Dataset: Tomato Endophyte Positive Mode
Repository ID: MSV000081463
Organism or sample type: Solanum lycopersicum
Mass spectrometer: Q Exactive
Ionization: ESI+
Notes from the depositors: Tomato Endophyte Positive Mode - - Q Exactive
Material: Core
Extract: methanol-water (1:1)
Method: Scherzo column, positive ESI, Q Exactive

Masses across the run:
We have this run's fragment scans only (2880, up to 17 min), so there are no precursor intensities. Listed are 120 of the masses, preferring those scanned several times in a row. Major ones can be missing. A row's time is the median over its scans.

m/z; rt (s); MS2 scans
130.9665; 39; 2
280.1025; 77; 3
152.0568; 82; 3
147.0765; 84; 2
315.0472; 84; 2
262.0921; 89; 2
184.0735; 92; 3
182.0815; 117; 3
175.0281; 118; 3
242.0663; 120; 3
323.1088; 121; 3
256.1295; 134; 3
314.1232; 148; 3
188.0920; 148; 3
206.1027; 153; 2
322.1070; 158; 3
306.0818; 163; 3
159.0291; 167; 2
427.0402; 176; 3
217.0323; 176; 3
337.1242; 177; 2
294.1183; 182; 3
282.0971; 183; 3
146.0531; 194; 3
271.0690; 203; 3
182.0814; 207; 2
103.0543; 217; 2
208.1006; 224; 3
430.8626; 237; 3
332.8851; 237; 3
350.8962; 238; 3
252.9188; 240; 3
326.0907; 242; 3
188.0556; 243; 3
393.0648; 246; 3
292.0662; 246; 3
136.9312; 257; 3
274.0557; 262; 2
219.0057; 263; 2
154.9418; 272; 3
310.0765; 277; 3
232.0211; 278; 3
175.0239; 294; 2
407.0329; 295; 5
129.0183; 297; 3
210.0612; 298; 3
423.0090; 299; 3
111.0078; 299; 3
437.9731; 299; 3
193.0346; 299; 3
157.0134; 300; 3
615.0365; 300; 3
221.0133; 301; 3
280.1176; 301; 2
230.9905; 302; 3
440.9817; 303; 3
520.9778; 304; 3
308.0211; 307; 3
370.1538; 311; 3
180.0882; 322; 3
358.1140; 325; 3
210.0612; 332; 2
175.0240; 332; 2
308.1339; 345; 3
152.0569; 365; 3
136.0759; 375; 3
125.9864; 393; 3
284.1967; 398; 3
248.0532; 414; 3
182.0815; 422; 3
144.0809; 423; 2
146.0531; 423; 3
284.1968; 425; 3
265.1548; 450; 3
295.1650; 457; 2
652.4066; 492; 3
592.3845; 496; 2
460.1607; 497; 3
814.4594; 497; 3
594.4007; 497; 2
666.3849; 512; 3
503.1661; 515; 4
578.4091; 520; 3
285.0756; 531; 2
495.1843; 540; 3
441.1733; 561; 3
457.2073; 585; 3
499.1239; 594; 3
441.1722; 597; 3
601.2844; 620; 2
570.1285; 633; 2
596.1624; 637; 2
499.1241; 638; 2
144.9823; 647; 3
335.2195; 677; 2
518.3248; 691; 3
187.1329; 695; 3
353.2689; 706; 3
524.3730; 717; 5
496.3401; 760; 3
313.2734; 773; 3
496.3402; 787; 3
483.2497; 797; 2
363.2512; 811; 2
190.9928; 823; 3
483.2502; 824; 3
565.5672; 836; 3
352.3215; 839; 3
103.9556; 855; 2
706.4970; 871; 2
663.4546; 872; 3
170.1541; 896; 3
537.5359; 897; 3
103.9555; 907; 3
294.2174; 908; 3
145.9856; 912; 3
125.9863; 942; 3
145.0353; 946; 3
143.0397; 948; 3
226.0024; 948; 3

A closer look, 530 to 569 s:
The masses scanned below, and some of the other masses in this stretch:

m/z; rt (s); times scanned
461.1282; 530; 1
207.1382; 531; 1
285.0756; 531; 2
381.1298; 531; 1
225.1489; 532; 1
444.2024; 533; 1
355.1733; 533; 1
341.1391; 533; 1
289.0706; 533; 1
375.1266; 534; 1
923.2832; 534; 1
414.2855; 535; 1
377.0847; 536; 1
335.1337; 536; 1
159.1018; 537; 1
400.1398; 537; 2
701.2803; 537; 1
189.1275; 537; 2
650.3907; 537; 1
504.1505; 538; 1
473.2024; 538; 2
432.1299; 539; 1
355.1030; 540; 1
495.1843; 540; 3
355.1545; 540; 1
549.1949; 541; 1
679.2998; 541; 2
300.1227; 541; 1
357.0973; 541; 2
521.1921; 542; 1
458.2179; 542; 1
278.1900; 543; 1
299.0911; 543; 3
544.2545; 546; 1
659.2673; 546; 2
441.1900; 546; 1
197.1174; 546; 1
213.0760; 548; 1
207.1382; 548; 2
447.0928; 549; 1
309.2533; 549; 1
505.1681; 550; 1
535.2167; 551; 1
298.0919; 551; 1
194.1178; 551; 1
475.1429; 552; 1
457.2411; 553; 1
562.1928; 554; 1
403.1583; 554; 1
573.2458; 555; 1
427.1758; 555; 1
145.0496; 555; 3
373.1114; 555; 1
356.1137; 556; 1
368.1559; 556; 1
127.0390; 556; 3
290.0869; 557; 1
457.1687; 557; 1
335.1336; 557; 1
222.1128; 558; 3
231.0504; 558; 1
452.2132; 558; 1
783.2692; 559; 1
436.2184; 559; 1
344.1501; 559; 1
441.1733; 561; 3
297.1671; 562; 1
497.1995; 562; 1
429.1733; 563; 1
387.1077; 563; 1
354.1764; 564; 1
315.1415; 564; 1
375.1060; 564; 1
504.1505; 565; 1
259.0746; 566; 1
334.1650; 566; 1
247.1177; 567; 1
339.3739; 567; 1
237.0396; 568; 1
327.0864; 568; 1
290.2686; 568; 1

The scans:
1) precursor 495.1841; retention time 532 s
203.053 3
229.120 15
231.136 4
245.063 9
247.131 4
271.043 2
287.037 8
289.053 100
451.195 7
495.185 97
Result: Likely formula C22H32O11 ([M+Na]+, ion C22H32NaO11+). Estimated probability 0.99. Class: Prenol lipids.
Fragment ions: 229.120: C13H18NaO2+ | 231.136: C13H20NaO2+ | 245.063: C8H14NaO7+ | 287.037: C9H12NaO9+ | 289.053: C9H14NaO9+ | 451.195: C21H32NaO9+ loss of CO2 | 495.185: C22H32NaO11+ precursor

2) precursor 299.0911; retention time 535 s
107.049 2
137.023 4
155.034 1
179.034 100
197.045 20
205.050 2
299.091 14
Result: Best ion formula, uncertain: C17H15O5+. Estimated probability 0.51.
Fragment ions: 179.034: C9H7O4+ | 197.045: C9H9O5+ | 299.091: C17H15O5+ precursor

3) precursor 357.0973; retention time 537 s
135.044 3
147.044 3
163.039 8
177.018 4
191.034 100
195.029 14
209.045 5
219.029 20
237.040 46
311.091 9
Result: Ion formula C19H17O7+; adduct and structure open. Estimated probability 1.00.
Fragment ions: 163.039: C9H7O3+ | 177.018: C9H5O4+ | 191.034: C10H7O4+ | 195.029: C9H7O5+ | 209.045: C10H9O5+ | 219.029: C11H7O5+ | 237.040: C11H9O6+ | 311.091: C18H15O5+ loss of CH2O2

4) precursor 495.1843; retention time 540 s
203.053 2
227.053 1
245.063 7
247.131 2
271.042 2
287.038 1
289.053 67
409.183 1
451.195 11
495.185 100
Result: Likely formula C22H32O11 ([M+Na]+, ion C22H32NaO11+). Estimated probability 0.98.
Fragment ions: 245.063: C8H14NaO7+ | 289.053: C9H14NaO9+ | 451.195: C21H32NaO9+ loss of CO2 | 495.185: C22H32NaO11+ precursor

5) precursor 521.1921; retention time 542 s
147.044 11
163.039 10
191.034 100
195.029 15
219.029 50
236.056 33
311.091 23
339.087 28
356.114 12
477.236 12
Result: Tentative formulas, best first: C28H29N2O8+, score 0.28. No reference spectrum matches.

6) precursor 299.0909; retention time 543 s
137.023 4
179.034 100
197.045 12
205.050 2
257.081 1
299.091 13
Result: Best ion formula, uncertain: C17H15O5+. Estimated probability 0.51.
Fragment ions: 179.034: C9H7O4+ | 197.045: C9H9O5+ | 299.091: C17H15O5+ precursor

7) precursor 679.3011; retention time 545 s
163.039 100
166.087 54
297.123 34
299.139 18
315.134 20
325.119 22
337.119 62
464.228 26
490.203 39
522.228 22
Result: Tentatively Hv-NCC-1, COC(=O)C1C(=O)c2c([nH]c(Cc3[nH]c(C=O)c(C)c3CCO)c2C)C1c1[nH]c(CC2NC(=O)C(C(O)CO)=C2C)c(C)c1CCC(=O)O (C35H42N4O10, [M+H]+). Estimated probability 0.58.
Fragment ions: 163.039: C9H7O3+ | 166.087: C9H12NO2+ | 297.123: C17H17N2O3+ | 299.139: C17H19N2O3+ | 315.134: C17H19N2O4+ | 325.119: C18H17N2O4+ | 337.119: C19H17N2O4+ | 464.228: C24H34NO8+ | 490.203: C32H28NO4+ | 522.228: C33H32NO5+
Chance of each structure for C35H42N4O10 [M+H]+: 0.58 Hv-NCC-1, COC(=O)C1C(=O)c2c([nH]c(Cc3[nH]c(C=O)c(C)c3CCO)c2C)C1c1[nH]c(CC2NC(=O)C(C(O)CO)=C2C)c(C)c1CCC(=O)O | 0.42 not listed

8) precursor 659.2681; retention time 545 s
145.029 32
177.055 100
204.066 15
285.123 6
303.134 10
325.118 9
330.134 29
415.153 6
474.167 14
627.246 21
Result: No formula scored well. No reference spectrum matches. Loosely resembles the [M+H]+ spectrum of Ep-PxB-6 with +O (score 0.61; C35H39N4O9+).

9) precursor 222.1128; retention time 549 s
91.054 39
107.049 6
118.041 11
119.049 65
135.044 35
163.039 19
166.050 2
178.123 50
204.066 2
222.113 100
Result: Ion formula C12H16NO3+; adduct and structure open. Estimated probability 1.00.
Fragment ions: 91.054: C7H7+ | 107.049: C7H7O+ | 118.041: C8H6O+• | 119.049: C8H7O+ | 135.044: C8H7O2+ loss of C4H9NO | 163.039: C9H7O3+ loss of C3H9N | 178.123: C11H16NO+ loss of CO2 | 222.113: C12H16NO3+ precursor

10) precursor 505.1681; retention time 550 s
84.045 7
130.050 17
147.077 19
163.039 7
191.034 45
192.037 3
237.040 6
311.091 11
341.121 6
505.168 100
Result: Fragments with one fitting formula: 147.077 C5H11N2O3+, 130.050 C5H8NO3+, 84.045 C4H6NO+. Commonly read as 84.045 (glutamate or glutamine fragment), though other structures fit. Tentative formulas, best first: C20H29N2O13+, score 0.39. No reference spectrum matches.

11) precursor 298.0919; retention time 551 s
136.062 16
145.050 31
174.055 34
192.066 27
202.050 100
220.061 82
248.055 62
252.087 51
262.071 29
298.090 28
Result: Likely formula C13H15NO7 ([M+H]+, ion C13H16NO7+). Estimated probability 1.00. Class: Carboxylic acids and derivatives.
Fragment ions: 145.050: C6H9O4+ | 174.055: C10H8NO2+ | 192.066: C10H10NO3+ | 202.050: C11H8NO3+ | 220.061: C11H10NO4+ loss of C2H6O3 | 248.055: C12H10NO5+ | 252.087: C12H14NO5+ loss of CH2O2 | 262.071: C13H12NO5+ loss of 2 H2O | 298.090: C13H16NO7+ precursor

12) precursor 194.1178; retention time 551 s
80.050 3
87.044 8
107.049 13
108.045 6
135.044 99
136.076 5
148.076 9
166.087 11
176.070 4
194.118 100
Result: Ion formula C11H16NO2+; adduct and structure open. Estimated probability 1.00.
Fragment ions: 87.044: C4H7O2+ | 107.049: C7H7O+ loss of C4H9NO | 108.045: C6H6NO+ loss of C5H10O | 135.044: C8H7O2+ loss of C3H9N | 136.076: C8H10NO+ loss of C3H6O | 148.076: C9H10NO+ loss of C2H6O | 166.087: C9H12NO2+ loss of C2H4 | 194.118: C11H16NO2+ precursor
Chance of each structure: 0.14 isoproterenol, CC(C)NCC(O)c1ccc(O)c(O)c1 as [M+H-H2O]+ | 0.06 2-phenyl-2-(propan-2-ylamino)acetic acid, CC(C)NC(C(=O)O)c1ccccc1 as [M+H]+ | 0.05 (4-carboxyphenyl)methyl-trimethylazanium, C[N+](C)(C)Cc1ccc(C(=O)O)cc1 as [M]+ | 0.04 2-phenyl-2-(propylamino)acetic acid, CCCNC(C(=O)O)c1ccccc1 as [M+H]+ | 0.71 not listed

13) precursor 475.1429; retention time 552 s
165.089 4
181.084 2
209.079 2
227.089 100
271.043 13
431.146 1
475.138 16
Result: Likely formula C18H28O13 ([M+Na]+, ion C18H28NaO13+). Estimated probability 0.98.
Fragment ions: 165.089: C8H14NaO2+ | 227.089: C9H16NaO5+ | 271.043: C9H12NaO8+ | 475.138: C18H28NaO13+ precursor

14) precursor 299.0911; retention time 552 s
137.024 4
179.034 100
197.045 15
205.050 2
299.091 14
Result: Best ion formula, uncertain: C17H15O5+. Estimated probability 0.51.
Fragment ions: 179.034: C9H7O4+ | 197.045: C9H9O5+ | 299.091: C17H15O5+ precursor

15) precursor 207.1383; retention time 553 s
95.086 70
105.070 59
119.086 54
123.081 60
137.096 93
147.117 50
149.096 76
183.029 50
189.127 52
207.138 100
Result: Ion formula C13H19O2+; adduct and structure open. Estimated probability 0.99.
Fragment ions: 95.086: C7H11+ | 105.070: C8H9+ | 119.086: C9H11+ loss of C4H8O2 | 123.081: C8H11O+ loss of C5H8O | 137.096: C9H13O+ loss of C4H6O | 147.117: C11H15+ loss of C2H4O2 | 149.096: C10H13O+ loss of C3H6O | 189.127: C13H17O+ loss of H2O | 207.138: C13H19O2+ precursor

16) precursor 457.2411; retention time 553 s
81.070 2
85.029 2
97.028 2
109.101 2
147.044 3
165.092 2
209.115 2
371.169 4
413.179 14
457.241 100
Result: Best ion formula, uncertain: C21H38NaO9+. Estimated probability 0.55.
Fragment ions: 81.070: C6H9+ | 85.029: C4H5O2+ | 97.028: C5H5O2+ | 109.101: C8H13+ | 147.044: C9H7O2+ | 165.092: C10H13O2+ | 209.115: C10H18NaO3+ | 413.179: C18H30NaO9+ loss of C3H8 | 457.241: C21H38NaO9+ precursor

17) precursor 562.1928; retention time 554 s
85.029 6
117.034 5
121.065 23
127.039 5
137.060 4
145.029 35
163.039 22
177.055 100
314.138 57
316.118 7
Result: Likely formula C27H31NO12 ([M+H]+, ion C27H32NO12+). Estimated probability 0.97.
Fragment ions: 85.029: C4H5O2+ | 117.034: C8H5O+ | 121.065: C8H9O+ | 127.039: C6H7O3+ | 137.060: C8H9O2+ | 145.029: C9H5O2+ | 163.039: C9H7O3+ | 177.055: C10H9O3+ | 314.138: C18H20NO4+ | 316.118: C17H18NO5+

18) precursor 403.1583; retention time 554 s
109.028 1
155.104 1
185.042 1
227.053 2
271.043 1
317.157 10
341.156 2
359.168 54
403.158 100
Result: Likely formula C16H28O10 ([M+Na]+, ion C16H28NaO10+). Estimated probability 0.99.
Fragment ions: 317.157: C13H26NaO7+ loss of C3H2O3 | 359.168: C15H28NaO8+ loss of CO2 | 403.158: C16H28NaO10+ precursor

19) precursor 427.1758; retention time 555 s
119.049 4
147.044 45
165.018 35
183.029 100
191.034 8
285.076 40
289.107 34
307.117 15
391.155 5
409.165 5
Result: Ion formula C24H27O7+; adduct and structure open. Estimated probability 0.99. Class: Flavonoids.
Fragment ions: 119.049: C8H7O+ | 147.044: C9H7O2+ | 165.018: C8H5O4+ | 183.029: C8H7O5+ | 191.034: C10H7O4+ | 285.076: C16H13O5+ | 289.107: C16H17O5+ | 307.117: C16H19O6+ | 391.155: C24H23O5+ loss of 2 H2O | 409.165: C24H25O6+ loss of H2O

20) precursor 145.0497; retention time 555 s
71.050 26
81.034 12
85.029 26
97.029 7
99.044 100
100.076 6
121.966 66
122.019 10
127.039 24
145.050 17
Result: Ion formula C6H9O4+; adduct and structure open. Estimated probability 1.00.
Fragment ions: 71.050: C4H7O+ loss of C2H2O3 | 81.034: C5H5O+ loss of CH2O2 + H2O | 85.029: C4H5O2+ loss of C2H4O2 | 97.029: C5H5O2+ loss of CH4O2 | 99.044: C5H7O2+ loss of CH2O2 | 127.039: C6H7O3+ loss of H2O | 145.050: C6H9O4+ precursor

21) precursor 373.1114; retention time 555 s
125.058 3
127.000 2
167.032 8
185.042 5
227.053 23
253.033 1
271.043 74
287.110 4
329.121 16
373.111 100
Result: Likely formula C14H22O10 ([M+Na]+, ion C14H22NaO10+). Estimated probability 0.99.
Fragment ions: 167.032: C6H8NaO4+ | 185.042: C6H10NaO5+ | 227.053: C8H12NaO6+ | 271.043: C9H12NaO8+ | 287.110: C11H20NaO7+ loss of C3H2O3 | 329.121: C13H22NaO8+ loss of CO2 | 373.111: C14H22NaO10+ precursor
Chance of each structure for C14H22O10 [M+Na]+: 0.14 CC(C)CC(=O)OC1OC(COC(=O)CC(=O)O)C(O)C(O)C1O (in silico) | 0.03 CCC(C)C(=O)OC1OC(COC(=O)CC(=O)O)C(O)C(O)C1O (in silico) | 0.83 not listed

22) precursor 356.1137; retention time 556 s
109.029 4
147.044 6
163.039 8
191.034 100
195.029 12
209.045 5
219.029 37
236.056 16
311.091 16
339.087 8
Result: Ion formula C19H18NO6+; adduct and structure open. Estimated probability 0.98.
Fragment ions: 147.044: C9H7O2+ | 163.039: C9H7O3+ | 191.034: C10H7O4+ | 195.029: C9H7O5+ | 209.045: C10H9O5+ | 219.029: C11H7O5+ | 236.056: C11H10NO5+ | 311.091: C18H15O5+ loss of CH3NO | 339.087: C19H15O6+ loss of NH3

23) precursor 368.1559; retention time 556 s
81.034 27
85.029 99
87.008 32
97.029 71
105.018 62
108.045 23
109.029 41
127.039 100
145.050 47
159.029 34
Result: Comes out with scan 21, and together they fit one molecule, C14H22O10, as [M+Na]+ there and [M+NH4]+ here. That would make the ion C14H26NO10+.
Fragment ions: 81.034: C5H5O+ | 85.029: C4H5O2+ | 87.008: C3H3O3+ | 97.029: C5H5O2+ | 105.018: C3H5O4+ | 109.029: C6H5O2+ | 127.039: C6H7O3+ | 145.050: C6H9O4+ | 159.029: C6H7O5+

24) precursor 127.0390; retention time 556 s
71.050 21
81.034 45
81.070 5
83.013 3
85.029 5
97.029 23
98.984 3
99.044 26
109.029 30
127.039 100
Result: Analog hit: 3,4-dihydroxyphenylglycol | OCC(O)c1ccc(O)c(O)c1 | [M+H-H2O]+ | delta -26.0157 | -C2H2. 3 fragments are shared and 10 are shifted. Ion formula C6H7O3+. The link is tentative.
Fragment ions: 71.050: C4H7O+ loss of C2O2 | 81.034: C5H5O+ loss of CH2O2 | 83.013: C4H3O2+ loss of C2H4O | 85.029: C4H5O2+ loss of C2H2O | 97.029: C5H5O2+ loss of CH2O | 99.044: C5H7O2+ loss of CO | 109.029: C6H5O2+ loss of H2O | 127.039: C6H7O3+ precursor

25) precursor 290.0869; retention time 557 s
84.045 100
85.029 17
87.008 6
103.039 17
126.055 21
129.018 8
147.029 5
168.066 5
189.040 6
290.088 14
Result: Ion formula C11H16NO8+; adduct and structure open. Estimated probability 0.98.
Fragment ions: 84.045: C4H6NO+ | 85.029: C4H5O2+ | 87.008: C3H3O3+ | 103.039: C4H7O3+ | 126.055: C6H8NO2+ | 129.018: C5H5O4+ | 147.029: C5H7O5+ | 168.066: C8H10NO3+ | 189.040: C7H9O6+ | 290.088: C11H16NO8+ precursor

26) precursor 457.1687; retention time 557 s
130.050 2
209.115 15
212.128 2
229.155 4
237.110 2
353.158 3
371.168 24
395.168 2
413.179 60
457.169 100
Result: Likely formula C19H30O11 ([M+Na]+, ion C19H30NaO11+). This scan alone may not settle the call. Estimated probability 0.84.
Fragment ions: 209.115: C10H18NaO3+ | 353.158: C16H26NaO7+ | 371.168: C16H28NaO8+ loss of C3H2O3 | 413.179: C18H30NaO9+ loss of CO2 | 457.169: C19H30NaO11+ precursor

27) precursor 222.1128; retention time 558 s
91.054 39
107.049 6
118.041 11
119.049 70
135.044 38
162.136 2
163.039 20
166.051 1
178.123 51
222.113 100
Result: Ion formula C12H16NO3+; adduct and structure open. Estimated probability 1.00.
Fragment ions: 91.054: C7H7+ | 107.049: C7H7O+ | 118.041: C8H6O+• | 119.049: C8H7O+ | 135.044: C8H7O2+ loss of C4H9NO | 163.039: C9H7O3+ loss of C3H9N | 178.123: C11H16NO+ loss of CO2 | 222.113: C12H16NO3+ precursor

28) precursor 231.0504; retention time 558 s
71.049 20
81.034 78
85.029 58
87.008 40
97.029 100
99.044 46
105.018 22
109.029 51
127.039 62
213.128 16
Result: Ion formula C9H11O7+; adduct and structure open. Estimated probability 0.99.
Fragment ions: 71.049: C4H7O+ | 81.034: C5H5O+ | 85.029: C4H5O2+ | 87.008: C3H3O3+ | 97.029: C5H5O2+ | 99.044: C5H7O2+ | 105.018: C3H5O4+ | 109.029: C6H5O2+ | 127.039: C6H7O3+

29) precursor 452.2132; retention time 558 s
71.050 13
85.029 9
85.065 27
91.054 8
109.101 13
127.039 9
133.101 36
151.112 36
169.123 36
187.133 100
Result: Appears at about the same time as scan 26, and the two masses fit one molecule, C19H30O11, as [M+Na]+ there and [M+NH4]+ here. The ion is then C19H34NO11+.
Fragment ions: 71.050: C4H7O+ | 85.029: C4H5O2+ | 85.065: C5H9O+ | 91.054: C7H7+ | 109.101: C8H13+ | 127.039: C6H7O3+ | 133.101: C10H13+ | 151.112: C10H15O+ | 169.123: C10H17O2+ | 187.133: C10H19O3+

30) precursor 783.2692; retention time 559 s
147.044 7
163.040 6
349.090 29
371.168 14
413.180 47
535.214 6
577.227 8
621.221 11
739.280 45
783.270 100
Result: Likely formula C34H48O19 ([M+Na]+, ion C34H48NaO19+). Estimated probability 0.94.
Fragment ions: 147.044: C9H7O2+ | 163.040: C9H7O3+ | 349.090: C15H18NaO8+ | 371.168: C16H28NaO8+ | 535.214: C25H36NaO11+ | 739.280: C33H48NaO17+ loss of CO2 | 783.270: C34H48NaO19+ precursor

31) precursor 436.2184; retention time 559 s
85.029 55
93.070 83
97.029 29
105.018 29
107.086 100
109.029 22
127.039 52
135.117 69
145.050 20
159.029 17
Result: Likely formula C19H30O10 ([M+NH4]+, ion C19H34NO10+). Estimated probability 0.99.
Fragment ions: 85.029: C4H5O2+ | 93.070: C7H9+ | 97.029: C5H5O2+ | 105.018: C3H5O4+ | 107.086: C8H11+ | 109.029: C6H5O2+ | 127.039: C6H7O3+ | 135.117: C10H15+ | 145.050: C6H9O4+ | 159.029: C6H7O5+
Chance of each structure for C19H30O10 [M+NH4]+: 0.11 CC(C)C1=CC(OC2OC(COC(=O)CC(=O)O)C(O)C(O)C2O)C(C)(O)CC1 | 0.04 CC(C)C1=C(OC2OC(COC(=O)CC(=O)O)C(O)C(O)C2O)CC(C)(O)CC1 | 0.85 not listed

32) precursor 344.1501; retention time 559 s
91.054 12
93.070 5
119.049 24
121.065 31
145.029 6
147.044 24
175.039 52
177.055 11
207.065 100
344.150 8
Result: Level 2: N-trans-Sinapoyltyramine | C19H21NO5 | [M+H]+ | COc1cc(C=CC(=O)NCCc2ccc(O)cc2)cc(OC)c1O.
Fragment ions: 91.054: C7H7+ benzyl/tropylium | 93.070: C7H9+ | 119.049: C8H7O+ | 121.065: C8H9O+ | 145.029: C9H5O2+ | 147.044: C9H7O2+ coumaroyl acylium | 175.039: C10H7O3+ | 207.065: C11H11O4+ | 344.150: C19H22NO5+ precursor

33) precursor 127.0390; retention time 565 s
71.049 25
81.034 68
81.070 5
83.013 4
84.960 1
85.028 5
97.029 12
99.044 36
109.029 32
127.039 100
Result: Ion formula C6H7O3+; adduct and structure open. Estimated probability 1.00.
Fragment ions: 71.049: C4H7O+ loss of C2O2 | 81.034: C5H5O+ loss of CH2O2 | 83.013: C4H3O2+ loss of C2H4O | 85.028: C4H5O2+ loss of C2H2O | 97.029: C5H5O2+ loss of CH2O | 99.044: C5H7O2+ loss of CO | 109.029: C6H5O2+ loss of H2O | 127.039: C6H7O3+ precursor

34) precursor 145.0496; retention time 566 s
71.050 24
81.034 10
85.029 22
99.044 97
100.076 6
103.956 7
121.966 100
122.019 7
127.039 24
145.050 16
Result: Ion formula C6H9O4+; adduct and structure open. Estimated probability 1.00.
Fragment ions: 71.050: C4H7O+ loss of C2H2O3 | 81.034: C5H5O+ loss of CH2O2 + H2O | 85.029: C4H5O2+ loss of C2H4O2 | 99.044: C5H7O2+ loss of CH2O2 | 127.039: C6H7O3+ loss of H2O | 145.050: C6H9O4+ precursor

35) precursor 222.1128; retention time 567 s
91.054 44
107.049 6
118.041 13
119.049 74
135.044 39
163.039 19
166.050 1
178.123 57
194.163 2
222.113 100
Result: Ion formula C12H16NO3+; adduct and structure open. Estimated probability 1.00.
Fragment ions: 91.054: C7H7+ | 107.049: C7H7O+ | 118.041: C8H6O+• | 119.049: C8H7O+ | 135.044: C8H7O2+ loss of C4H9NO | 163.039: C9H7O3+ loss of C3H9N | 178.123: C11H16NO+ loss of CO2 | 222.113: C12H16NO3+ precursor

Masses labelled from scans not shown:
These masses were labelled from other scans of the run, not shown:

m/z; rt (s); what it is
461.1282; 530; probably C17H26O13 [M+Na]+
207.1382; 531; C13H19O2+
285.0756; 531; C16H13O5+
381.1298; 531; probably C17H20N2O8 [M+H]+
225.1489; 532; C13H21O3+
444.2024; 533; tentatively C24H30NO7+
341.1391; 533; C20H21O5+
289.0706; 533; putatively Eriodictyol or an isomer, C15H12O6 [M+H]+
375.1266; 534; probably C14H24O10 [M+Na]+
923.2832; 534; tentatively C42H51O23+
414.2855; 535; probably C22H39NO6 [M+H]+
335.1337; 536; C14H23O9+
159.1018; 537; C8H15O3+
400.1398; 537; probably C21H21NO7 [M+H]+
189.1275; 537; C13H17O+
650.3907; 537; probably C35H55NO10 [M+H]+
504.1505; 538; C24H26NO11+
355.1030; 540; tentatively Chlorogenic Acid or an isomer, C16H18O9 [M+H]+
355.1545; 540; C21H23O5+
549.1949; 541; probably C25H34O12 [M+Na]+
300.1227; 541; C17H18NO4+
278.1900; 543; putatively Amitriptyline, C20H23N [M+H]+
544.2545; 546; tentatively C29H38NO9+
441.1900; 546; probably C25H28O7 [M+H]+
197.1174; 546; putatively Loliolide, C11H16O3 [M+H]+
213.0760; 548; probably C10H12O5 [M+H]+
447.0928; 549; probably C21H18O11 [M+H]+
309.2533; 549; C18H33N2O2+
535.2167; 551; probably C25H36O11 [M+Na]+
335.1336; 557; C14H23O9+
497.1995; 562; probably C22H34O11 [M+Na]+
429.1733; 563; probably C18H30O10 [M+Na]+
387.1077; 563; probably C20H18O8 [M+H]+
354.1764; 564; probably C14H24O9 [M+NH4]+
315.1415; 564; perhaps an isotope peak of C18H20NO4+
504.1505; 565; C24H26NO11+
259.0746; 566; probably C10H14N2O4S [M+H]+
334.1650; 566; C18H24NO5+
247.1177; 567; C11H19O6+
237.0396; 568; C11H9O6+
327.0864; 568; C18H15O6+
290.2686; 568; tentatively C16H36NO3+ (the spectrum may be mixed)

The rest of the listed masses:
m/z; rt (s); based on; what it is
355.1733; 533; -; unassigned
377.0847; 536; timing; probably [M+Na]+ of the molecule that gives 355.1030 (tentatively Chlorogenic Acid or an isomer)
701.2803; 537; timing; probably [M+Na]+ of the molecule that gives 679.2998 (tentatively Hv-NCC-1)
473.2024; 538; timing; probably [M+H]+ of the molecule that gives 495.1843 (C22H32O11)
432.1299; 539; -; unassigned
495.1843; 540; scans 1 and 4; probably C22H32O11 [M+Na]+
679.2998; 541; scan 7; tentatively Hv-NCC-1, C35H42N4O10 [M+H]+
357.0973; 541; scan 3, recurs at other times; C19H17O7+ (perhaps background, or a peak's tail)
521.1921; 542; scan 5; unassigned
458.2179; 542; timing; probably [M+NH4]+ of the molecule that gives 441.1900 (C25H28O7)
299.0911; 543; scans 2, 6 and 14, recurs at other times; tentatively C17H15O5+ (perhaps background, or a peak's tail)
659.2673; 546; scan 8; unassigned
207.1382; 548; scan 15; C13H19O2+
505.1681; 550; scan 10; unassigned
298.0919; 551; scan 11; probably C13H15NO7 [M+H]+
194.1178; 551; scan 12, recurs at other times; C11H16NO2+ (perhaps background, or a peak's tail)
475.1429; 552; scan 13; probably C18H28O13 [M+Na]+
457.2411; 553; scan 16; tentatively C21H38NaO9+
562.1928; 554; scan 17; probably C27H31NO12 [M+H]+
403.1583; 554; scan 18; probably C16H28O10 [M+Na]+
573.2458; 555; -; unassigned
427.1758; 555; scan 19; C24H27O7+
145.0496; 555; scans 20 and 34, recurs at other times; C6H9O4+ (perhaps background, or a peak's tail)
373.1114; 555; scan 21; probably C14H22O10 [M+Na]+
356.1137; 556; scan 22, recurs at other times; C19H18NO6+ (perhaps background, or a peak's tail)
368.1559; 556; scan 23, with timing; probably [M+NH4]+ of the molecule that gives 373.1114 (C14H22O10)
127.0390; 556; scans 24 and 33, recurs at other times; C6H7O3+ (perhaps background, or a peak's tail)
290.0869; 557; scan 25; C11H16NO8+
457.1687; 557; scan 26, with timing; probably [M+Na]+ of the molecule that gives 452.2132 (C19H30O11)
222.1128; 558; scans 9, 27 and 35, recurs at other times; C12H16NO3+ (perhaps background, or a peak's tail)
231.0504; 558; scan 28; C9H11O7+
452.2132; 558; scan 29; probably C19H30O11 [M+NH4]+
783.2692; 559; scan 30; probably C34H48O19 [M+Na]+
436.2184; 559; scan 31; probably C19H30O10 [M+NH4]+
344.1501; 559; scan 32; putatively N-trans-Sinapoyltyramine, C19H21NO5 [M+H]+
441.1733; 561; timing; probably [M+Na]+ of the molecule that gives 436.2184 (C19H30O10)
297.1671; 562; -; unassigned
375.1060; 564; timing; probably [M+K]+ of the molecule that gives 354.1764 (C14H24O9)
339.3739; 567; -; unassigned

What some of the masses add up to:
- At 540 s, 2 masses probably come from one molecule, tentatively Chlorogenic Acid or an isomer (C16H18O9): 355.1030 [M+H]+ and 377.0847 [M+Na]+.
- At 540 s, 2 masses probably come from one molecule, C22H32O11: 495.1843 [M+Na]+ and 473.2024 [M+H]+.
- At 541 s, 2 masses probably come from one molecule, tentatively Hv-NCC-1 (C35H42N4O10): 679.2998 [M+H]+ and 701.2803 [M+Na]+.
- At 546 s, 2 masses probably come from one molecule, C25H28O7: 441.1900 [M+H]+ and 458.2179 [M+NH4]+.
- At 555 s, 2 masses probably come from one molecule, C14H22O10: 373.1114 [M+Na]+ and 368.1559 [M+NH4]+.
- At 558 s, 2 masses probably come from one molecule, C19H30O11: 452.2132 [M+NH4]+ and 457.1687 [M+Na]+.
- At 559 s, 2 masses probably come from one molecule, C19H30O10: 436.2184 [M+NH4]+ and 441.1733 [M+Na]+.
- At 564 s, 2 masses probably come from one molecule, C14H24O9: 354.1764 [M+NH4]+ and 375.1060 [M+K]+.